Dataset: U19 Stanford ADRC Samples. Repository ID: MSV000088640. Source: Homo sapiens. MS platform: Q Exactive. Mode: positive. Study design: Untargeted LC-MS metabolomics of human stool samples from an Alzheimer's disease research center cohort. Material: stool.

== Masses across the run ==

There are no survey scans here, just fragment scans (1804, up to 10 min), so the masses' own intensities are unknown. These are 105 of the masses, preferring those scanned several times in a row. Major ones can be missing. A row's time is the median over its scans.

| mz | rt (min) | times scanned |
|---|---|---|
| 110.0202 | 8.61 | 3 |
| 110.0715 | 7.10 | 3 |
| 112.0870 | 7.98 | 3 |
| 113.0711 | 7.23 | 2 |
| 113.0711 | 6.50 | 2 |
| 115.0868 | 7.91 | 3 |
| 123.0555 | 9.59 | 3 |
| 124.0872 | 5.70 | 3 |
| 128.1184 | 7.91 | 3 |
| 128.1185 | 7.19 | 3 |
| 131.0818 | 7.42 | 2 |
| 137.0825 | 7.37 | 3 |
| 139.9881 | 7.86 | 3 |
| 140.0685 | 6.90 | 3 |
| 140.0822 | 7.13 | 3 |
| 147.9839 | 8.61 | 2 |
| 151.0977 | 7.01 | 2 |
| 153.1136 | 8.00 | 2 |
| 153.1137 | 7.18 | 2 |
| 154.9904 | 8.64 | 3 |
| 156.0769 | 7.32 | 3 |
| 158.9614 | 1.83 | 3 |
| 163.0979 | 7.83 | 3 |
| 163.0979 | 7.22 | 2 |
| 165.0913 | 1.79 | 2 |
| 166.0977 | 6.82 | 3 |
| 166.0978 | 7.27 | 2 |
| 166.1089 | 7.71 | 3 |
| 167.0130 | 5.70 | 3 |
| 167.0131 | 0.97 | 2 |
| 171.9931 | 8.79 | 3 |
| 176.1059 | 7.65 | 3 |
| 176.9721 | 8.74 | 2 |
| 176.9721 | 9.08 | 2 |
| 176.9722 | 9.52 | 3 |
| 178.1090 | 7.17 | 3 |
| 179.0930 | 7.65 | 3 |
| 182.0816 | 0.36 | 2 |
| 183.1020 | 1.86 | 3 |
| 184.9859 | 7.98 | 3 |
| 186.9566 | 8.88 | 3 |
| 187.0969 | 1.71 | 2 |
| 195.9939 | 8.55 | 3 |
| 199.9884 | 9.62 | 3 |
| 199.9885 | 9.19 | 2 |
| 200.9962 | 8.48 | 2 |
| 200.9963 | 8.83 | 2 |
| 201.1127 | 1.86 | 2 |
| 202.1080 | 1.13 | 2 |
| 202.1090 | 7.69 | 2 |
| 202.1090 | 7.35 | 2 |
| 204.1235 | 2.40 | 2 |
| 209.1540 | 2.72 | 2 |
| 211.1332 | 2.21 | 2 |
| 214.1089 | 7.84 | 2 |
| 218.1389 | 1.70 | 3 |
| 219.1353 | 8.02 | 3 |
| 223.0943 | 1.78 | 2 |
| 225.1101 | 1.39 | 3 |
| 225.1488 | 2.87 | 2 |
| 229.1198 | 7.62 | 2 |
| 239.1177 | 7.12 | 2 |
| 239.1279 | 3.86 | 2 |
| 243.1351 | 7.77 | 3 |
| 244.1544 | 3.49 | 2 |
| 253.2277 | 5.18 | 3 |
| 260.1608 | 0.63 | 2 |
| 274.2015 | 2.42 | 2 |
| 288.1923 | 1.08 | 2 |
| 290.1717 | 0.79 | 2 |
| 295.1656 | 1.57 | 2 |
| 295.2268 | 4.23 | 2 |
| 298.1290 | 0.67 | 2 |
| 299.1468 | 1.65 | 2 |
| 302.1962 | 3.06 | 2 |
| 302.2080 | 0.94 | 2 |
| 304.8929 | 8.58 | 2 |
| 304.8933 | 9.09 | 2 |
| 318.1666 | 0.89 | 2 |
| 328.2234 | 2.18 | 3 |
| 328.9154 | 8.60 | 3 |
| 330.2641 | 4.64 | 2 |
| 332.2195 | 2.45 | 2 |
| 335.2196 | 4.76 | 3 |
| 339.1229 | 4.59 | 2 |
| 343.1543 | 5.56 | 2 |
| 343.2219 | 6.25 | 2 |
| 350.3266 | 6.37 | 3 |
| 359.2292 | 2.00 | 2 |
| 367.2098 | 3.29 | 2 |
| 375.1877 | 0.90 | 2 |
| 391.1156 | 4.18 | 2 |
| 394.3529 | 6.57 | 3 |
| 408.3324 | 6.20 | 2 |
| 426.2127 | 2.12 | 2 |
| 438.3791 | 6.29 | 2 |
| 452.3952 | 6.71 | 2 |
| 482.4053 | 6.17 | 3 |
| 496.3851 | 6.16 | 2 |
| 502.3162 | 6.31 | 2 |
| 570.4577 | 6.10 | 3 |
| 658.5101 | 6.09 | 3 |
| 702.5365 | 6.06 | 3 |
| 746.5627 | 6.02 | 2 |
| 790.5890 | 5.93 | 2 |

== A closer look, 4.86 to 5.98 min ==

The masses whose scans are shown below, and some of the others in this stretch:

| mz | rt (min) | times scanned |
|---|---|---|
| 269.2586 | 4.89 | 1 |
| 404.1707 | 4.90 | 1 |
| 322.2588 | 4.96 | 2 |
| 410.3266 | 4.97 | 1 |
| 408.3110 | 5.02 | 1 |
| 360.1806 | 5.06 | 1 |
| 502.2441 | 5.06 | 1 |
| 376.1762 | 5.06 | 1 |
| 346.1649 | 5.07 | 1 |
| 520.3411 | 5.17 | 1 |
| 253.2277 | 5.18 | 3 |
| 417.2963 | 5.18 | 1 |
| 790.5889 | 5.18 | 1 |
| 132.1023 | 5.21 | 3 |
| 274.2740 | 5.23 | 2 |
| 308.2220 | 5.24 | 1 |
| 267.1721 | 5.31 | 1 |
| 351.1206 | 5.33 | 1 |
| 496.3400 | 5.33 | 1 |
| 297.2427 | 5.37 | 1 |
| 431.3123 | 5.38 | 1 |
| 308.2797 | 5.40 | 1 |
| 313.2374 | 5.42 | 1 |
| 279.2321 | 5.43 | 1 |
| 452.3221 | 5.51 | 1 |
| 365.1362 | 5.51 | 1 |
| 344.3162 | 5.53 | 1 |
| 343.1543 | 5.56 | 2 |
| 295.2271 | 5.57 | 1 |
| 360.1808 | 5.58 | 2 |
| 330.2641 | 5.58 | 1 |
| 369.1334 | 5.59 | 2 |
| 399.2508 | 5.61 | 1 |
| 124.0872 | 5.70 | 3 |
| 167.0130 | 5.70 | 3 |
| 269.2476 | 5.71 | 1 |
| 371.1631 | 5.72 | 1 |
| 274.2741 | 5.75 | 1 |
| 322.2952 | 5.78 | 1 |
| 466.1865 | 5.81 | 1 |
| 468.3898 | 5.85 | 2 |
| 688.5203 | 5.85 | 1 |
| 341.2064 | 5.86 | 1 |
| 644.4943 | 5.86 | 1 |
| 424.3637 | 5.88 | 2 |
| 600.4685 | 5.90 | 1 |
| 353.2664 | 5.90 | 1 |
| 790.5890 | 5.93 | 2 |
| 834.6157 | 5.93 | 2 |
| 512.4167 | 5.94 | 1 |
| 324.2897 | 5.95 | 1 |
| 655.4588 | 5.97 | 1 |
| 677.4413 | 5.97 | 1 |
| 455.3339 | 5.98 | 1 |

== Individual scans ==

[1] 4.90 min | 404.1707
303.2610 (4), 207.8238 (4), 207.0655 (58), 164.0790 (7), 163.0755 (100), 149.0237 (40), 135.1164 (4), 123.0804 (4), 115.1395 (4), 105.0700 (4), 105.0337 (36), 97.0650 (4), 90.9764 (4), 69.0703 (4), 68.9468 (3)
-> Ion C21H26NO7+, likely [M+NH4]+ of C21H22O7; structure open. Confidence 0.98. Class: Benzene and substituted derivatives.
Peaks: 69.0703: C5H9+; 105.0337: C7H5O+; 123.0804: C8H11O+; 149.0237: C8H5O3+; 163.0755: C10H11O2+; 207.0655: C11H11O4+

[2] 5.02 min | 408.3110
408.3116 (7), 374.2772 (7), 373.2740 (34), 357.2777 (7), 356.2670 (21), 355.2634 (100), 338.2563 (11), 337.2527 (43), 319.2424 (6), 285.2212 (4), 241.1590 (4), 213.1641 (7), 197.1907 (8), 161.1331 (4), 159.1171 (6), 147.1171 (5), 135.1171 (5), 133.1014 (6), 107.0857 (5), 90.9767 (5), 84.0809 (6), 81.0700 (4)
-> The ion is C24H42NO4+. Confidence 1.00. Class: Steroids and steroid derivatives.
Peaks: 107.0857: C8H11+; 133.1014: C10H13+; 135.1171: C10H15+; 147.1171: C11H15+; 159.1171: C12H15+; 161.1331: C12H17+; 197.1907: C13H25O+; 213.1641: C16H21+; 319.2424: C24H31+; 337.2527: C24H33O+; 355.2634: C24H35O2+ (2 H2O + NH3 lost); 373.2740: C24H37O3+ (H2O + NH3 lost); 408.3116: precursor

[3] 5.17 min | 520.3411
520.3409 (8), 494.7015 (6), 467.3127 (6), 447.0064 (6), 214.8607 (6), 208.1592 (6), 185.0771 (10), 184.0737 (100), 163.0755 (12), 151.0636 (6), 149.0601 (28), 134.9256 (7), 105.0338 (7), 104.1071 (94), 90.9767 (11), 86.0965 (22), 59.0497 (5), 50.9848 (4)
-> lysophosphatidylcholine; LPC 18:2; C26H50NO7P; [M+H]+. Double-bond position and branching are not determined.
Peaks: 59.0497: C3H7O+; 86.0965: C5H12N+; 104.1071: C5H14NO+; 105.0338: C7H5O+; 149.0601: C9H9O2+; 163.0755: C10H11O2+; 184.0737: C5H15NO4P+; 467.3127: C23H48O7P+ (C3H3N lost); 520.3409: precursor

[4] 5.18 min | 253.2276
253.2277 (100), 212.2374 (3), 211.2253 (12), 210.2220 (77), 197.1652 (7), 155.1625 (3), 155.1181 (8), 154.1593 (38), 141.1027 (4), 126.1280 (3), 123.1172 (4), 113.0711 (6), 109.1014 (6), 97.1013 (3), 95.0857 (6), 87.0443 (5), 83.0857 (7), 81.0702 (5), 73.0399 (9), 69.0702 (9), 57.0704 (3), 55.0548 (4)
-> Ion formula probably C15H29N2O+. Confidence 0.68.
Peaks: 55.0548: C4H7+; 69.0702: C5H9+; 73.0399: C2H5N2O+; 81.0702: C6H9+; 83.0857: C6H11+; 95.0857: C7H11+; 97.1013: C7H13+; 109.1014: C8H13+; 113.0711: C5H9N2O+; 123.1172: C9H15+; 141.1027: C7H13N2O+; 154.1593: C10H20N+ (C5H9NO lost); 155.1181: C8H15N2O+ (C7H14 lost); 197.1652: C11H21N2O+ (C4H8 lost); 210.2220: C14H28N+ (HNCO lost); 253.2277: precursor

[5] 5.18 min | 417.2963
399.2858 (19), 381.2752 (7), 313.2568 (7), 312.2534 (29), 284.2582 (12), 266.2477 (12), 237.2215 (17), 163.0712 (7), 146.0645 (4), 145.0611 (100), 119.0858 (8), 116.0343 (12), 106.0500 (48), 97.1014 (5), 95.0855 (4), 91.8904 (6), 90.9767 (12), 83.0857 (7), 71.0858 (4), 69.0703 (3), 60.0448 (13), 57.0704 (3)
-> Ion C21H41N2O6+, likely [M+H]+ of C21H40N2O6; structure open. Confidence 0.98. Class: Carboxylic acids and derivatives.
Ranked candidates for C21H40N2O6 [M+H]+: CCCCCCCCCCCCCC(O)CC(=O)NCC(=O)NC(CO)C(=O)O (in silico): 0.15; CC(C)CCCCCCCCCCC(O)CC(=O)NCC(=O)NC(CO)C(=O)O (in silico): 0.06; not listed: 0.79
Peaks: 60.0448: C2H6NO+; 83.0857: C6H11+; 95.0855: C7H11+; 97.1014: C7H13+; 106.0500: C3H8NO3+; 116.0343: C4H6NO3+; 119.0858: C9H11+; 145.0611: C5H9N2O3+; 163.0712: C5H11N2O4+; 237.2215: C16H29O+; 266.2477: C17H32NO+; 284.2582: C17H34NO2+; 312.2534: C18H34NO3+; 381.2752: C21H37N2O4+ (2 H2O lost); 399.2858: C21H39N2O5+ (H2O lost)

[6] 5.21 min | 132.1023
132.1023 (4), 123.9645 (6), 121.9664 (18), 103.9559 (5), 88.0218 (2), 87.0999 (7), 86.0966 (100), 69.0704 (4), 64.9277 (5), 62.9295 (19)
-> Ion C6H14NO2+, likely [M+H]+ of C6H13NO2; structure open. Confidence 1.00. Class: Carboxylic acids and derivatives.
Ranked candidates for C6H13NO2 [M+H]+: Leucine, CC(C)CC(N)C(=O)O: 0.34; Isoleucine, CCC(C)C(N)C(=O)O: 0.13; not listed: 0.53
Peaks: 69.0704: C5H9+ (CH5NO2 lost); 86.0966: C5H12N+ (CH2O2 lost); 132.1023: precursor

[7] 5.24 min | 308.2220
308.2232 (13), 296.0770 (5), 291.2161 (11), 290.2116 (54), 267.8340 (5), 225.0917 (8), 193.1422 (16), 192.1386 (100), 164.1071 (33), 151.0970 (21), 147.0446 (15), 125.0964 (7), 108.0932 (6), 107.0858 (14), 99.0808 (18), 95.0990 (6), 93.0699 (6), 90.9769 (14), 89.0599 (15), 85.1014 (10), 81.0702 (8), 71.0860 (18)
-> Ion C18H30NO3+, likely [M+H]+ of C18H29NO3; structure open. Confidence 0.90.
Peaks: 71.0860: C5H11+; 81.0702: C6H9+; 85.1014: C6H13+; 93.0699: C7H9+; 99.0808: C6H11O+; 107.0858: C8H11+; 125.0964: C8H13O+; 147.0446: C9H7O2+; 164.1071: C10H14NO+; 192.1386: C12H18NO+; 290.2116: C18H28NO2+ (H2O lost); 308.2232: precursor

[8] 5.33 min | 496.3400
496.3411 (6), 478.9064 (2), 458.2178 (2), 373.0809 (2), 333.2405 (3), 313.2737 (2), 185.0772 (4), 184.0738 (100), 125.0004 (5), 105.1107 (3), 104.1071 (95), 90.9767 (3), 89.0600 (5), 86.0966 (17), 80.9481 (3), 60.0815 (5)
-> Level 3: LPC 16:0 | C24H50NO7P | [M+H]+.
Peaks: 60.0815: C3H10N+; 86.0966: C5H12N+; 104.1071: C5H14NO+; 125.0004: C2H6O4P+; 184.0738: C5H15NO4P+; 496.3411: precursor

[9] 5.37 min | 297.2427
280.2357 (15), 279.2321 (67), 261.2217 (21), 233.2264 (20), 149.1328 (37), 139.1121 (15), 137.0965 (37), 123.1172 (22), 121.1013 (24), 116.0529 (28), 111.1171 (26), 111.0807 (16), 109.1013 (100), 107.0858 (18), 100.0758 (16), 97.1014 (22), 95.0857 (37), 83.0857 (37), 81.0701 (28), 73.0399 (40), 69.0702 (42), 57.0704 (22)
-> The ion is C18H33O3+. Confidence 1.00.
Peaks: 57.0704: C4H9+; 69.0702: C5H9+; 81.0701: C6H9+; 83.0857: C6H11+; 95.0857: C7H11+; 97.1014: C7H13+; 107.0858: C8H11+; 109.1013: C8H13+; 111.0807: C7H11O+; 111.1171: C8H15+; 121.1013: C9H13+; 123.1172: C9H15+; 137.0965: C9H13O+; 139.1121: C9H15O+; 149.1328: C11H17+; 233.2264: C17H29+ (CH2O2 + H2O lost); 261.2217: C18H29O+ (2 H2O lost); 279.2321: C18H31O2+ (H2O lost)

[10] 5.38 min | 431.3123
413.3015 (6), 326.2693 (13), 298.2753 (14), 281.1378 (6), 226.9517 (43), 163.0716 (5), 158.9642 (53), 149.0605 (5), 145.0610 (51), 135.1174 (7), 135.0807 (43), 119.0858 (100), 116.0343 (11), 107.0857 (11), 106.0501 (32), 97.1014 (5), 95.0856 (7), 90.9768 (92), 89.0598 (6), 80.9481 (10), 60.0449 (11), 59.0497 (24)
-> Ion C22H43N2O6+, likely [M+H]+ of C22H42N2O6; structure open. Confidence 0.98. Class: Carboxylic acids and derivatives.
Ranked candidates for C22H42N2O6 [M+H]+: N-3-hydroxy-13-methyl-hexadecanoyl glycyl-serine, CC(C)CCCCCCCCCCCC(O)CC(=O)NCC(=O)NC(CO)C(=O)O: 0.28; CCCCCCCCCCCCCCC(O)CC(=O)NCC(=O)NC(CO)C(=O)O (in silico): 0.03; not listed: 0.69
Peaks: 59.0497: C3H7O+; 60.0449: C2H6NO+; 95.0856: C7H11+; 97.1014: C7H13+; 106.0501: C3H8NO3+; 107.0857: C8H11+; 116.0343: C4H6NO3+; 119.0858: C9H11+; 135.0807: C9H11O+; 135.1174: C10H15+; 145.0610: C5H9N2O3+; 149.0605: C9H9O2+; 163.0716: C5H11N2O4+; 298.2753: C18H36NO2+; 326.2693: C19H36NO3+; 413.3015: C22H41N2O5+ (H2O lost)

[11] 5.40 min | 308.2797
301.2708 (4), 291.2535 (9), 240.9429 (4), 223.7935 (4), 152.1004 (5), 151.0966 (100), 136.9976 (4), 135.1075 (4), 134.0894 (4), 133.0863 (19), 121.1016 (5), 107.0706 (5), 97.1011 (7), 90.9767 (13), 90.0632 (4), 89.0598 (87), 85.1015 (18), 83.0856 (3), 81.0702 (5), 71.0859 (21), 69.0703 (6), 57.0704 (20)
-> Ion C16H38NO4+, likely [M+NH4]+ of C16H34O4; structure open. Confidence 0.97. Class: Organooxygen compounds.
Ranked candidates for C16H34O4 [M+NH4]+: 2-[2-(2-decoxyethoxy)ethoxy]ethanol, CCCCCCCCCCOCCOCCOCCO: 0.49; 2-[2-[2-(8-methylnonoxy)ethoxy]ethoxy]ethanol, CC(C)CCCCCCCOCCOCCOCCO: 0.14; 2-[2-[2-(3-methylnonoxy)ethoxy]ethoxy]ethanol, CCCCCCC(C)CCOCCOCCOCCO: 0.06; 2-[2-[2-(7-methylnonoxy)ethoxy]ethoxy]ethanol, CCC(C)CCCCCCOCCOCCOCCO: 0.04; not listed: 0.27
Peaks: 57.0704: C4H9+; 69.0703: C5H9+; 71.0859: C5H11+; 81.0702: C6H9+; 85.1015: C6H13+; 97.1011: C7H13+; 107.0706: C4H11O3+; 121.1016: C9H13+; 151.0966: C6H15O4+; 291.2535: C16H35O4+ (NH3 lost)

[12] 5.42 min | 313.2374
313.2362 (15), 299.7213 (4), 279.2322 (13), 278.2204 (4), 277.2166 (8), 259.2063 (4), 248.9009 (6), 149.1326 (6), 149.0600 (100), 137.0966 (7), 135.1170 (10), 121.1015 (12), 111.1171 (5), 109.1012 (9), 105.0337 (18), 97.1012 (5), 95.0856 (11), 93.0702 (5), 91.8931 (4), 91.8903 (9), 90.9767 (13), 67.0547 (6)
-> Ion formula probably C18H33O4+. This ion alone may not settle the call. Confidence 0.89.
Peaks: 67.0547: C5H7+; 93.0702: C7H9+; 95.0856: C7H11+; 97.1012: C7H13+; 105.0337: C7H5O+; 109.1012: C8H13+; 111.1171: C8H15+; 121.1015: C9H13+; 135.1170: C10H15+; 137.0966: C9H13O+; 149.0600: C9H9O2+; 149.1326: C11H17+; 259.2063: C18H27O+ (3 H2O lost); 277.2166: C18H29O2+ (2 H2O lost); 313.2362: precursor

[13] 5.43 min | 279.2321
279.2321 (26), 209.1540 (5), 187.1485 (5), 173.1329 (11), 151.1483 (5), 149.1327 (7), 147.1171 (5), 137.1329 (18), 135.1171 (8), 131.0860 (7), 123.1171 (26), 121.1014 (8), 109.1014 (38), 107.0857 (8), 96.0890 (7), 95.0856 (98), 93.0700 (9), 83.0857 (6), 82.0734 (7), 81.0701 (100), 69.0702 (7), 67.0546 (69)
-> The ion is C18H31O2+. Confidence 1.00. Class: Fatty Acyls.
Peaks: 67.0546: C5H7+; 69.0702: C5H9+; 81.0701: C6H9+; 83.0857: C6H11+; 93.0700: C7H9+; 95.0856: C7H11+; 107.0857: C8H11+; 109.1014: C8H13+; 121.1014: C9H13+; 123.1171: C9H15+; 131.0860: C10H11+; 135.1171: C10H15+; 137.1329: C10H17+; 147.1171: C11H15+; 149.1327: C11H17+; 151.1483: C11H19+; 209.1540: C13H21O2+ (C5H10 lost); 279.2321: precursor

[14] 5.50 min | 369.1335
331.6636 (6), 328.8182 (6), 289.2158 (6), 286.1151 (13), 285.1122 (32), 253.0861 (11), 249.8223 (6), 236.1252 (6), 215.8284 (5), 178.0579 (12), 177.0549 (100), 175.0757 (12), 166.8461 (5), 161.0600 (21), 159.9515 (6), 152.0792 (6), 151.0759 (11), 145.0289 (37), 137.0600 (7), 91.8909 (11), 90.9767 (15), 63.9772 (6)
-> Likely curcumin, COc1cc(C=CC(=O)CC(=O)C=Cc2ccc(O)c(OC)c2)ccc1O (C21H20O6, [M+H]+). Confidence 0.82.
Ranked candidates for C21H20O6 [M+H]+: curcumin, COc1cc(C=CC(=O)CC(=O)C=Cc2ccc(O)c(OC)c2)ccc1O: 0.82; not listed: 0.18
Peaks: 137.0600: C8H9O2+; 145.0289: C9H5O2+; 151.0759: C9H11O2+ (piece *C=Cc1ccc(O)c(OC)c1); 161.0600: C10H9O2+; 175.0757: C11H11O2+; 177.0549: C10H9O3+ feruloyl acylium; 253.0861: C16H13O3+; 285.1122: C17H17O4+ (C4H4O2 lost)

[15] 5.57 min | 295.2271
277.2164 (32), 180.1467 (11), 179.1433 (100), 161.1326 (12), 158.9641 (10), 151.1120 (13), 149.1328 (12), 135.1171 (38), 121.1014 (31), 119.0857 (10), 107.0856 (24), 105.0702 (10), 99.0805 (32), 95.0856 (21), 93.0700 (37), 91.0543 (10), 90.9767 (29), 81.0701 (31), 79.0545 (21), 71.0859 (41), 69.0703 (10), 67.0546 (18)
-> Lipid FA 18:3;O (C18H30O3, [M+H]+), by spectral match. Belongs to fatty acid.
Peaks: 67.0546: C5H7+; 69.0703: C5H9+; 71.0859: C5H11+; 79.0545: C6H7+; 81.0701: C6H9+; 91.0543: C7H7+; 93.0700: C7H9+; 95.0856: C7H11+; 99.0805: C6H11O+; 105.0702: C8H9+; 107.0856: C8H11+; 119.0857: C9H11+; 121.1014: C9H13+; 135.1171: C10H15+; 149.1328: C11H17+; 151.1120: C10H15O+; 161.1326: C12H17+; 179.1433: C12H19O+; 277.2164: C18H29O2+ (H2O lost)

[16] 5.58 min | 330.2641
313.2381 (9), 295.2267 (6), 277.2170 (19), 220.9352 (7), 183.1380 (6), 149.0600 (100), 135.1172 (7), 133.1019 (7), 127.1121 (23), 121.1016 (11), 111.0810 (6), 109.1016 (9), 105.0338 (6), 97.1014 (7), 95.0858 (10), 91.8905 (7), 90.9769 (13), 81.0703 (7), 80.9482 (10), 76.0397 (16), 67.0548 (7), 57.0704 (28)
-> The ion is C18H36NO4+. Confidence 0.99.
Peaks: 57.0704: C4H9+; 67.0548: C5H7+; 76.0397: C2H6NO2+; 81.0703: C6H9+; 95.0858: C7H11+; 97.1014: C7H13+; 105.0338: C7H5O+; 109.1016: C8H13+; 111.0810: C7H11O+; 121.1016: C9H13+; 127.1121: C8H15O+; 133.1019: C10H13+; 135.1172: C10H15+; 149.0600: C9H9O2+; 183.1380: C11H19O2+; 277.2170: C18H29O2+ (2 H2O + NH3 lost); 295.2267: C18H31O3+ (H2O + NH3 lost); 313.2381: C18H33O4+ (NH3 lost)

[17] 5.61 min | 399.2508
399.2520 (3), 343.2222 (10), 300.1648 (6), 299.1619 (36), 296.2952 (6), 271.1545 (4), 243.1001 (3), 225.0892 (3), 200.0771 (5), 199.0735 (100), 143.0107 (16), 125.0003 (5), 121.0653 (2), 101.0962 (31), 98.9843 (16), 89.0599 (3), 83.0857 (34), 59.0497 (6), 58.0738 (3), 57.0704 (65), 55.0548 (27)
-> Tri(butoxyethyl)phosphate, CCCCOCCOP(=O)(OCCOCCCC)OCCOCCCC; C18H39O7P, [M+H]+. No standard was run. Confidence 0.96. Class: Organic phosphoric acids and derivatives.
Ranked candidates for C18H39O7P [M+H]+: Tri(butoxyethyl)phosphate, CCCCOCCOP(=O)(OCCOCCCC)OCCOCCCC: 0.96; not listed: 0.04
Peaks: 55.0548: C4H7+; 57.0704: C4H9+ (piece *CCCC); 59.0497: C3H7O+; 83.0857: C6H11+; 98.9843: H4O4P+; 101.0962: C6H13O+ (piece *CCOCCCC); 125.0003: C2H6O4P+; 143.0107: C2H8O5P+; 199.0735: C6H16O5P+; 299.1619: C12H28O6P+ (piece *OP(=O)(OCCOCCCC)OCCOCCCC); 399.2520: precursor

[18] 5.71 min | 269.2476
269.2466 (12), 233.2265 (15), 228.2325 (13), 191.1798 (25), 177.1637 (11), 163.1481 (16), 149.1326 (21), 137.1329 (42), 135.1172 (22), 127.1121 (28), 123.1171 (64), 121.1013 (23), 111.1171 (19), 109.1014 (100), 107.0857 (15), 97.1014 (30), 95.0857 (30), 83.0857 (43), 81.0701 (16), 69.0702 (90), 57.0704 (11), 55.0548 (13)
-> Ion C17H33O2+, likely [M+H]+ of C17H32O2; structure open. Confidence 0.85.
Ranked candidates for C17H32O2 [M+H]+: CC(O)CC1C(C)(O)CCC2C(C)(C)CCCC21C: 0.16; not listed: 0.84
Peaks: 55.0548: C4H7+; 57.0704: C4H9+; 69.0702: C5H9+; 81.0701: C6H9+; 83.0857: C6H11+; 95.0857: C7H11+; 97.1014: C7H13+; 107.0857: C8H11+; 109.1014: C8H13+; 111.1171: C8H15+; 121.1013: C9H13+; 123.1171: C9H15+; 127.1121: C8H15O+; 135.1172: C10H15+; 137.1329: C10H17+; 191.1798: C14H23+; 233.2265: C17H29+ (2 H2O lost); 269.2466: precursor

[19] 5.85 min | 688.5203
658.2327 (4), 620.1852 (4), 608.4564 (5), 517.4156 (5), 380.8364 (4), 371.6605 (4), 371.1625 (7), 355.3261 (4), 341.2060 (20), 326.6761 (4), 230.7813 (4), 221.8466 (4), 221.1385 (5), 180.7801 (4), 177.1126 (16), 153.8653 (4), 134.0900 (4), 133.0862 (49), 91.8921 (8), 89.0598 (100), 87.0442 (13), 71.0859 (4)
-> The ion is C34H74NO12+. Confidence 0.98. Class: Organooxygen compounds.
Peaks: 87.0442: C4H7O2+; 89.0598: C4H9O2+; 133.0862: C6H13O3+; 177.1126: C8H17O4+; 221.1385: C10H21O5+

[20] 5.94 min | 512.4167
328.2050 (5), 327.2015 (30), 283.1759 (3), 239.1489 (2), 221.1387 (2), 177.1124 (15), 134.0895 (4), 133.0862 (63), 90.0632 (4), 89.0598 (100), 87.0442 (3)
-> Ion C26H58NO8+, likely [M+NH4]+ of C26H54O8; structure open. Confidence 0.96. Class: Organooxygen compounds.
Peaks: 89.0598: C4H9O2+; 133.0862: C6H13O3+; 177.1124: C8H17O4+; 327.2015: C14H31O8+

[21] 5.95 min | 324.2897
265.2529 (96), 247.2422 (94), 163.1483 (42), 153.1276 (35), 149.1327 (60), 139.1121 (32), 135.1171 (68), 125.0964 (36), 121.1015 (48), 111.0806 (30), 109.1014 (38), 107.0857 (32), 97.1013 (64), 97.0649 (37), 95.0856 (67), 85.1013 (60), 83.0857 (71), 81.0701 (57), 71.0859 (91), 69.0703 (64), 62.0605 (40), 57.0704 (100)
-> Lipid: NAE 18:2 (C20H37NO2, [M+H]+).
Peaks: 57.0704: C4H9+; 62.0605: C2H8NO+; 69.0703: C5H9+; 71.0859: C5H11+; 81.0701: C6H9+; 83.0857: C6H11+; 85.1013: C6H13+; 95.0856: C7H11+; 97.0649: C6H9O+; 97.1013: C7H13+; 107.0857: C8H11+; 109.1014: C8H13+; 111.0806: C7H11O+; 121.1015: C9H13+; 125.0964: C8H13O+; 135.1171: C10H15+; 139.1121: C9H15O+; 149.1327: C11H17+; 153.1276: C10H17O+; 163.1483: C12H19+; 247.2422: C18H31+ (C2H7NO2 lost); 265.2529: C18H33O+ (C2H5NO lost)

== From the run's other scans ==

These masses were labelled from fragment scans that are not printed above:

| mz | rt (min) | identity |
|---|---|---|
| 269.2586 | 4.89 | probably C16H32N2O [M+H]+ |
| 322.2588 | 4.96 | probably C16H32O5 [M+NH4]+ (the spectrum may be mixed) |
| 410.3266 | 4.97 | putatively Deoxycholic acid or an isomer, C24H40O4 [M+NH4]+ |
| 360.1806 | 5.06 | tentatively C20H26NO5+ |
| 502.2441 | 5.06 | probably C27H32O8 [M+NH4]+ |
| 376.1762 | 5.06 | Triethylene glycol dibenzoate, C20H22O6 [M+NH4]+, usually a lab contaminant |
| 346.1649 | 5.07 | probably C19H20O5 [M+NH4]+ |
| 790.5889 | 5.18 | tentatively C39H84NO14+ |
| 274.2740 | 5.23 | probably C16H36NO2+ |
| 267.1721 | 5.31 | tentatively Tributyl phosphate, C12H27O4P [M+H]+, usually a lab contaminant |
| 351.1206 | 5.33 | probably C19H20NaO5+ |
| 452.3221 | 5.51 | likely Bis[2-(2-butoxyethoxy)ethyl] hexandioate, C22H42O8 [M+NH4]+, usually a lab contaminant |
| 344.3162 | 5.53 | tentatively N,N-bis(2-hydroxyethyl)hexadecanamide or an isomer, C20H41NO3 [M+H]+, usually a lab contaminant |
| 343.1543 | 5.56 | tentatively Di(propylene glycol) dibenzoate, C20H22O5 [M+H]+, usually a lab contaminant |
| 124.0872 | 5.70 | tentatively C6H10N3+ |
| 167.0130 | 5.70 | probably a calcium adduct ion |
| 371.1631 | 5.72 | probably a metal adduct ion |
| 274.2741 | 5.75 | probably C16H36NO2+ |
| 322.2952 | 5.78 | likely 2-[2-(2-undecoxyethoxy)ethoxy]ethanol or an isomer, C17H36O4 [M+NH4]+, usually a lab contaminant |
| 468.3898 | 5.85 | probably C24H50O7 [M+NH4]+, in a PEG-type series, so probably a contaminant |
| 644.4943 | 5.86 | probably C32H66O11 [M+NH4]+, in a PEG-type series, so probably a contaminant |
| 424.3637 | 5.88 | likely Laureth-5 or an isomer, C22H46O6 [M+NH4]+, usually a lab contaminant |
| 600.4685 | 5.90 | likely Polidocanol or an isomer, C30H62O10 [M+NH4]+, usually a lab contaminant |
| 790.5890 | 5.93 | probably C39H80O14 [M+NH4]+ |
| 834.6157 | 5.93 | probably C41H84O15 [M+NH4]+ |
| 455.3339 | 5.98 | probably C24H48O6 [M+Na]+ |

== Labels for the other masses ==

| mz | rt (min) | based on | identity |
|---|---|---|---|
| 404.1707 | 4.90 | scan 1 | probably C21H22O7 [M+NH4]+ |
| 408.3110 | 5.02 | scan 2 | C24H42NO4+ |
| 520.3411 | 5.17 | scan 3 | LPC 18:2, C26H50NO7P [M+H]+ |
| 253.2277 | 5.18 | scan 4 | tentatively C15H29N2O+ |
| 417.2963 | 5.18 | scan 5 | probably C21H40N2O6 [M+H]+ |
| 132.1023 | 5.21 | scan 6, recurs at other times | probably C6H13NO2 [M+H]+ (perhaps background, or a peak's tail) |
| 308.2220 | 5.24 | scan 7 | probably C18H29NO3 [M+H]+ |
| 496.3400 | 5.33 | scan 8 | LPC 16:0, C24H50NO7P [M+H]+ |
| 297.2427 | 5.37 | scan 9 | C18H33O3+ |
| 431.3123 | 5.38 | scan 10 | probably C22H42N2O6 [M+H]+ |
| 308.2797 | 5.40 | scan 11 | probably C16H34O4 [M+NH4]+ |
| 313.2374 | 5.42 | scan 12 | tentatively C18H33O4+ |
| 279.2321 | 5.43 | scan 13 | C18H31O2+ |
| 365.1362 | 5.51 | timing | probably [M+Na]+ of the molecule that gives 343.1543 (tentatively Di(propylene glycol) dibenzoate), usually a lab contaminant |
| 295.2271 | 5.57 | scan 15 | putatively FA 18:3;O, C18H30O3 [M+H]+ |
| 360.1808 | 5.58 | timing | probably [M+NH4]+ of the molecule that gives 343.1543 (tentatively Di(propylene glycol) dibenzoate), usually a lab contaminant |
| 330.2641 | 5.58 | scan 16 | C18H36NO4+ |
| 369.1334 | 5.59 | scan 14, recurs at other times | likely curcumin, C21H20O6 [M+H]+ (perhaps background, or a peak's tail) |
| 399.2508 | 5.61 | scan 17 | Tri(butoxyethyl)phosphate, C18H39O7P [M+H]+, usually a lab contaminant |
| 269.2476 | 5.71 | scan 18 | probably C17H32O2 [M+H]+ |
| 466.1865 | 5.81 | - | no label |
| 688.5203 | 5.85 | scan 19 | C34H74NO12+, in a PEG-type series, so probably a contaminant |
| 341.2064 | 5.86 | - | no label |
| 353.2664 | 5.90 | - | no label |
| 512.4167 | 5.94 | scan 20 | probably C26H54O8 [M+NH4]+, in a PEG-type series, so probably a contaminant |
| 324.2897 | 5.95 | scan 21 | NAE 18:2, C20H37NO2 [M+H]+ |
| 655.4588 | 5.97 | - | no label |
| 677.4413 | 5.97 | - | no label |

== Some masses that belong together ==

- At 5.56 min, 3 masses probably come from one molecule, tentatively Di(propylene glycol) dibenzoate (C20H22O5), usually a lab contaminant: 343.1543 [M+H]+, 365.1362 [M+Na]+ and 360.1808 [M+NH4]+.